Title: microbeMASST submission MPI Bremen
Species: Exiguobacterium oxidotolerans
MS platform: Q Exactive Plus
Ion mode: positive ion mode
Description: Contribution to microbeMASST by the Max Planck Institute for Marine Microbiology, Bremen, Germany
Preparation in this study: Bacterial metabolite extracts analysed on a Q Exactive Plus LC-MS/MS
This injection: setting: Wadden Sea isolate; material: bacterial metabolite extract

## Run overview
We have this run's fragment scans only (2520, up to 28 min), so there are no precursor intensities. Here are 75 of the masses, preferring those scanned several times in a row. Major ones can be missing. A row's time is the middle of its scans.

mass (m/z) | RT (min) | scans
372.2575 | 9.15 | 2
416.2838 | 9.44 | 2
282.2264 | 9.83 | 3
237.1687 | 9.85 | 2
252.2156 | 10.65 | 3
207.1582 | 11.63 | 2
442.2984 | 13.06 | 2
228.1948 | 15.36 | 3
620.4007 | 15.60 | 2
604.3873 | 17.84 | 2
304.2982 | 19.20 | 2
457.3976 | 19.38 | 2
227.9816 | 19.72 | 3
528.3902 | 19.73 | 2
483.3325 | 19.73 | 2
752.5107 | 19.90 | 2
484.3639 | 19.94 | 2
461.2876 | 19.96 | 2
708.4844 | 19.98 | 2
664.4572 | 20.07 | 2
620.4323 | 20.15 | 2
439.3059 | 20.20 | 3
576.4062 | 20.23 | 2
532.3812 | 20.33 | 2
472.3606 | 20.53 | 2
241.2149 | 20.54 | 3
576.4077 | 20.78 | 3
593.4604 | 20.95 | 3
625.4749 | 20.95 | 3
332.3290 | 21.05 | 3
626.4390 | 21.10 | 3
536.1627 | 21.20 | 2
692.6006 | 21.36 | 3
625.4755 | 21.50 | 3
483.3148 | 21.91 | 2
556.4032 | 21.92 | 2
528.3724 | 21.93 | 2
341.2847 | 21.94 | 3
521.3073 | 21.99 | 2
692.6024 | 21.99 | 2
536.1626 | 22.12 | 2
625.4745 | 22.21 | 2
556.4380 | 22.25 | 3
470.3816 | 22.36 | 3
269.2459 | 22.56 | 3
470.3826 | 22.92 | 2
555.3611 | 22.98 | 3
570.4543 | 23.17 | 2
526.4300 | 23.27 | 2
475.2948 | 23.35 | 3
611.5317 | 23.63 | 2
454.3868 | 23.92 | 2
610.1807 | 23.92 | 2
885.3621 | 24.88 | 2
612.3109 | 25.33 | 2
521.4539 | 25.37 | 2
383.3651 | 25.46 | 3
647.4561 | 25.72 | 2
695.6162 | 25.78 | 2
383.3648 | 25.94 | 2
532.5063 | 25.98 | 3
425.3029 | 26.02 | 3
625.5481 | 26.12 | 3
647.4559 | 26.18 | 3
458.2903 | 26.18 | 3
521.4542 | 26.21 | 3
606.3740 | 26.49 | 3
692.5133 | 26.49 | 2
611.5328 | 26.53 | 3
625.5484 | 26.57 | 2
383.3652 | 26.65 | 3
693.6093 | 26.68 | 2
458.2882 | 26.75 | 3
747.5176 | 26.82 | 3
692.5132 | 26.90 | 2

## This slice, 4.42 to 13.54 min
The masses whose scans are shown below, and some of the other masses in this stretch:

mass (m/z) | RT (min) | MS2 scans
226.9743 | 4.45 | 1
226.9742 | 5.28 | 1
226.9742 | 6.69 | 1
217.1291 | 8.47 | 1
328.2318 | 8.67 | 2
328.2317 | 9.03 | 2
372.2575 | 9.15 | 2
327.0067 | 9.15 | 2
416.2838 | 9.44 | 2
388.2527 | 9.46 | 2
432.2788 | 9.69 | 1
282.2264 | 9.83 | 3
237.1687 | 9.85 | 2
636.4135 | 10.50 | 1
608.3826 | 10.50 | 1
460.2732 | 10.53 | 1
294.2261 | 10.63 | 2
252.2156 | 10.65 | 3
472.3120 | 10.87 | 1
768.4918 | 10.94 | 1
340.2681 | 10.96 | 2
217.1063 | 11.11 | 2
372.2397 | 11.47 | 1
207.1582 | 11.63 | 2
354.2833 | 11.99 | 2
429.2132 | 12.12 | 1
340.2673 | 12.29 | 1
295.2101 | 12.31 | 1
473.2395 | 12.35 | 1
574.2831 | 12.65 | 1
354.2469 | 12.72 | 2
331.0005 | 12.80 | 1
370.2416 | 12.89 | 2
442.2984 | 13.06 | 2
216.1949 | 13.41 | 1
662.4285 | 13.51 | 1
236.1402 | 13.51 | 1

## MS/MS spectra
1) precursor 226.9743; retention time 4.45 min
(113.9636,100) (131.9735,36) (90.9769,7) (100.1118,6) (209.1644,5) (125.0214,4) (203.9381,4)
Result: Reads as inorganic or metal-containing ion.

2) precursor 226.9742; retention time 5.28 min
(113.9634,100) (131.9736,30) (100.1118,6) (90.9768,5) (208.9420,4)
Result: Reads as inorganic or metal-containing ion.

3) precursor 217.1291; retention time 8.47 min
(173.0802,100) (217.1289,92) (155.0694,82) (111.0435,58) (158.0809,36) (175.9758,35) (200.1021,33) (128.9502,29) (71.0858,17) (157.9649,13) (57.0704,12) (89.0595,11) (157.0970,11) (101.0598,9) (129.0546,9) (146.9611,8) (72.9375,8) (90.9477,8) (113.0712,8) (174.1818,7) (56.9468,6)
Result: Low-mass fragments fit 158.0809 C7H12NO3+, 157.0970 C7H13N2O2+, 113.0712 C5H9N2O+. No formula scored well. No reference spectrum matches.

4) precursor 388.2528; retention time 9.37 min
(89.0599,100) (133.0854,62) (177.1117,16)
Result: Best structure, with high confidence: Octaethylene glycol, OCCOCCOCCOCCOCCOCCOCCOCCO (C16H34O9, [M+NH4]+).
Ranked candidates for C16H34O9 [M+NH4]+: Octaethylene glycol, OCCOCCOCCOCCOCCOCCOCCOCCO 0.91 | not listed 0.09
Assigned peaks: 89.0599: C4H9O2+ | 133.0854: C6H13O3+ | 177.1117: C8H17O4+

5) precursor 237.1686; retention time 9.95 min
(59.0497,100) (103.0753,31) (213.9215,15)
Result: Ion C11H25O5+, likely [M+H]+ of C11H24O5; structure open.
Assigned peaks: 59.0497: C3H7O+ | 103.0753: C5H11O2+

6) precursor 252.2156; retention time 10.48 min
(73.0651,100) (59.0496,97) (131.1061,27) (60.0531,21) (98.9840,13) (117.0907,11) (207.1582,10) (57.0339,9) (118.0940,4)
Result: Ion C12H30NO4+, likely [M+NH4]+ of C12H26O4; structure open.
Assigned peaks: 57.0339: C3H5O+ | 59.0496: C3H7O+ | 73.0651: C4H9O+ | 117.0907: C6H13O2+ | 131.1061: C7H15O2+ | 207.1582: C10H23O4+

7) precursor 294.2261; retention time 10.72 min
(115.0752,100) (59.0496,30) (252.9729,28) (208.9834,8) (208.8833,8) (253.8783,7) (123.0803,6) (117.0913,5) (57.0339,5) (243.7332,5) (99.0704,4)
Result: Ion C14H32NO5+, likely [M+NH4]+ of C14H28O5; structure open.
Assigned peaks: 57.0339: C3H5O+ | 59.0496: C3H7O+ | 115.0752: C6H11O2+ | 117.0913: C6H13O2+ | 123.0803: C8H11O+

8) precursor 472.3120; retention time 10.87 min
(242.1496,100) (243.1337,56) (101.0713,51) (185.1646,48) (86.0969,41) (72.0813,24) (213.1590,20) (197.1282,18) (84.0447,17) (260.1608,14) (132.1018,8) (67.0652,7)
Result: Low-mass fragments fit 132.1018 C6H14NO2+, 101.0713 C4H9N2O+, 86.0969 C5H12N+, 84.0447 C4H6NO+. Ranked ion formulas (unconfirmed): C25H43N3NaO4+ 0.14. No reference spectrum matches.

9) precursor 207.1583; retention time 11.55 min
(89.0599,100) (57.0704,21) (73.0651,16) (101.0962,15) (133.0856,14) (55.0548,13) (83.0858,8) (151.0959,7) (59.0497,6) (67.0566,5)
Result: [M+H]+ of C10H22O4, probably Triethylene glycol monobutyl ether, CCCCOCCOCCOCCO. Class: Organooxygen compounds.
Ranked candidates for C10H22O4 [M+H]+: Triethylene glycol monobutyl ether, CCCCOCCOCCOCCO 0.71 | not listed 0.29
Assigned peaks: 55.0548: C4H7+ | 57.0704: C4H9+ | 59.0497: C3H7O+ | 73.0651: C4H9O+ | 83.0858: C6H11+ | 89.0599: C4H9O2+ | 101.0962: C6H13O+ | 133.0856: C6H13O3+ | 151.0959: C6H15O4+

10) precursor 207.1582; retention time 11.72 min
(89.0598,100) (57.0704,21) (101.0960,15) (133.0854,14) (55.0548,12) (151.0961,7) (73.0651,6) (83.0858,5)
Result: Ion formula C10H23O4+; adduct and structure open.
Assigned peaks: 55.0548: C4H7+ | 57.0704: C4H9+ | 73.0651: C4H9O+ | 83.0858: C6H11+ | 89.0598: C4H9O2+ | 101.0960: C6H13O+ | 133.0854: C6H13O3+ | 151.0961: C6H15O4+

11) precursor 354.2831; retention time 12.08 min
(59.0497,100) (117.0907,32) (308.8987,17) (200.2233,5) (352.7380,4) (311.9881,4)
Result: Ion C17H40NO6+, likely [M+NH4]+ of C17H36O6; structure open.
Ranked candidates for C17H36O6 [M+NH4]+: CCOCC(C)OCC(C)OCC(C)OCC(C)OCC(C)O 0.46 | CCOC(C)COC(C)COC(C)COC(C)COC(C)CO 0.29 | not listed 0.25
Assigned peaks: 59.0497: C3H7O+ | 117.0907: C6H13O2+

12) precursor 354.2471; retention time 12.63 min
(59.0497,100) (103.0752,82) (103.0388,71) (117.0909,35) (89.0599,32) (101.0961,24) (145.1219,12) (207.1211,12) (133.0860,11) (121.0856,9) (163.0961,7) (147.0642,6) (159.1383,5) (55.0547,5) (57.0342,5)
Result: Ion C16H36NO7+, likely [M+NH4]+ of C16H32O7; structure open.
Assigned peaks: 55.0547: C4H7+ | 57.0342: C3H5O+ | 59.0497: C3H7O+ | 89.0599: C4H9O2+ | 101.0961: C6H13O+ | 103.0388: C4H7O3+ | 103.0752: C5H11O2+ | 117.0909: C6H13O2+ | 121.0856: C5H13O3+ | 133.0860: C6H13O3+ | 145.1219: C8H17O2+ | 147.0642: C6H11O4+ | 159.1383: C9H19O2+ | 163.0961: C7H15O4+

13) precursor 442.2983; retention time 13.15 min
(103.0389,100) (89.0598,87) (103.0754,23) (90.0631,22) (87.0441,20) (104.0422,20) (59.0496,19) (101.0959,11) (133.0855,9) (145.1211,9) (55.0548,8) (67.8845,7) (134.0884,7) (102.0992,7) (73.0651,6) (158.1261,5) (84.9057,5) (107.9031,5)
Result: Ion C20H44NO9+, likely [M+NH4]+ of C20H40O9; structure open. Class: Carboxylic acids and derivatives.
Assigned peaks: 55.0548: C4H7+ | 59.0496: C3H7O+ | 73.0651: C4H9O+ | 87.0441: C4H7O2+ | 89.0598: C4H9O2+ | 101.0959: C6H13O+ | 103.0389: C4H7O3+ | 103.0754: C5H11O2+ | 133.0855: C6H13O3+ | 145.1211: C8H17O2+

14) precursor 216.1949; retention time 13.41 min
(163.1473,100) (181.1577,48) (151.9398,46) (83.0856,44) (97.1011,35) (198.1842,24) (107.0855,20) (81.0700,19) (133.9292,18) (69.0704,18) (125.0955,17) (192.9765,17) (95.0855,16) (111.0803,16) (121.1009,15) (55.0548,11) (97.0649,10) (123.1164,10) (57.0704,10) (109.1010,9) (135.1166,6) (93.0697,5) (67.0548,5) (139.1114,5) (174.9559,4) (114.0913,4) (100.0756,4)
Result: Ion C12H26NO2+, likely [M+H]+ of C12H25NO2; structure open.
Ranked candidates for C12H25NO2 [M+H]+: 12-hydroxydodecanamide, NC(=O)CCCCCCCCCCCO 0.16 | 12-Aminododecanoic acid, NCCCCCCCCCCCC(=O)O 0.04 | not listed 0.80
Assigned peaks: 55.0548: C4H7+ | 57.0704: C4H9+ | 67.0548: C5H7+ | 69.0704: C5H9+ | 81.0700: C6H9+ | 83.0856: C6H11+ | 93.0697: C7H9+ | 95.0855: C7H11+ | 97.0649: C6H9O+ | 97.1011: C7H13+ | 100.0756: C5H10NO+ | 107.0855: C8H11+ | 109.1010: C8H13+ | 111.0803: C7H11O+ | 114.0913: C6H12NO+ | 121.1009: C9H13+ | 123.1164: C9H15+ | 135.1166: C10H15+ | 139.1114: C9H15O+ | 163.1473: C12H19+ | 181.1577: C12H21O+ | 198.1842: C12H24NO+

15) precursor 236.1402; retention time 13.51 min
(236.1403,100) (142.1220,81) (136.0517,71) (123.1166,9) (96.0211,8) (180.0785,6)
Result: Low-mass fragments fit 142.1220 C8H16NO+, 123.1166 C9H15+. No formula scored well. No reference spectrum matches.

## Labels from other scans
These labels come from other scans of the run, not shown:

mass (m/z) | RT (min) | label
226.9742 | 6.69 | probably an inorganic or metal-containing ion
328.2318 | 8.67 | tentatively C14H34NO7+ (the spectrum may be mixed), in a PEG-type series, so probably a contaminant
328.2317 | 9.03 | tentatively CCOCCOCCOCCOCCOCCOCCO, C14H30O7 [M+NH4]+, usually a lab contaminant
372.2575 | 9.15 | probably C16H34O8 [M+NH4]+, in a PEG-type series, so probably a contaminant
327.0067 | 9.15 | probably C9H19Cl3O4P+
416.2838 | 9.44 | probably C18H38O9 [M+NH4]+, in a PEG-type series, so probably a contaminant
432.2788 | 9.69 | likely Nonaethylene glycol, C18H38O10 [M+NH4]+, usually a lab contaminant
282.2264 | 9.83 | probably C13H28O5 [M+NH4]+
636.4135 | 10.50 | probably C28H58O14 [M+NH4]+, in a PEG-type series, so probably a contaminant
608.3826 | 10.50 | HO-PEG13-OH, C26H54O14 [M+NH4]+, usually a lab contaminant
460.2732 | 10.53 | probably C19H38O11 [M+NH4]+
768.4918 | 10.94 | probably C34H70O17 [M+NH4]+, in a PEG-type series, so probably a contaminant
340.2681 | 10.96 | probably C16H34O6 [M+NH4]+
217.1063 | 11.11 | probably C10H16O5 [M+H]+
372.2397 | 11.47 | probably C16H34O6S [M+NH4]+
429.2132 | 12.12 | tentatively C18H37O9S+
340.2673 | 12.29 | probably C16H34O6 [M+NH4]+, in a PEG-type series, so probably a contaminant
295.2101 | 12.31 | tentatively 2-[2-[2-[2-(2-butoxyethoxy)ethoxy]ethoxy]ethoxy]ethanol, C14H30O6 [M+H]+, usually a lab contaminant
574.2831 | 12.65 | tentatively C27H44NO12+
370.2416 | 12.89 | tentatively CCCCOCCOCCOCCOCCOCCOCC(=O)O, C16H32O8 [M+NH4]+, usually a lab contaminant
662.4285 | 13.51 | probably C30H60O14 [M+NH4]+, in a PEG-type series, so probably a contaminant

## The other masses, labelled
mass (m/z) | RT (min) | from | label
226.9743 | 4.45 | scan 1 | probably an inorganic or metal-containing ion
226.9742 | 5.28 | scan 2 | probably an inorganic or metal-containing ion
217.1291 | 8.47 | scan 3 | unlabelled
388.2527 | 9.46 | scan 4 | Octaethylene glycol, C16H34O9 [M+NH4]+, usually a lab contaminant
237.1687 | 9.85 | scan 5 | probably C11H24O5 [M+H]+
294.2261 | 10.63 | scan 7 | probably C14H28O5 [M+NH4]+
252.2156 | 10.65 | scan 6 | probably C12H26O4 [M+NH4]+
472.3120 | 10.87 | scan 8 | unlabelled
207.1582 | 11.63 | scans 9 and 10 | likely Triethylene glycol monobutyl ether, C10H22O4 [M+H]+, usually a lab contaminant
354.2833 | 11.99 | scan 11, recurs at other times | probably C17H36O6 [M+NH4]+ (perhaps background, or a peak's tail)
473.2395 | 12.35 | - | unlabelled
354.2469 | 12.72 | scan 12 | probably C16H32O7 [M+NH4]+, in a PEG-type series, so probably a contaminant
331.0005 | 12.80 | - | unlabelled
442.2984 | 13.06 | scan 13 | probably C20H40O9 [M+NH4]+, in a PEG-type series, so probably a contaminant
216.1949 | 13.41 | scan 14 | probably C12H25NO2 [M+H]+
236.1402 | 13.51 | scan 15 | unlabelled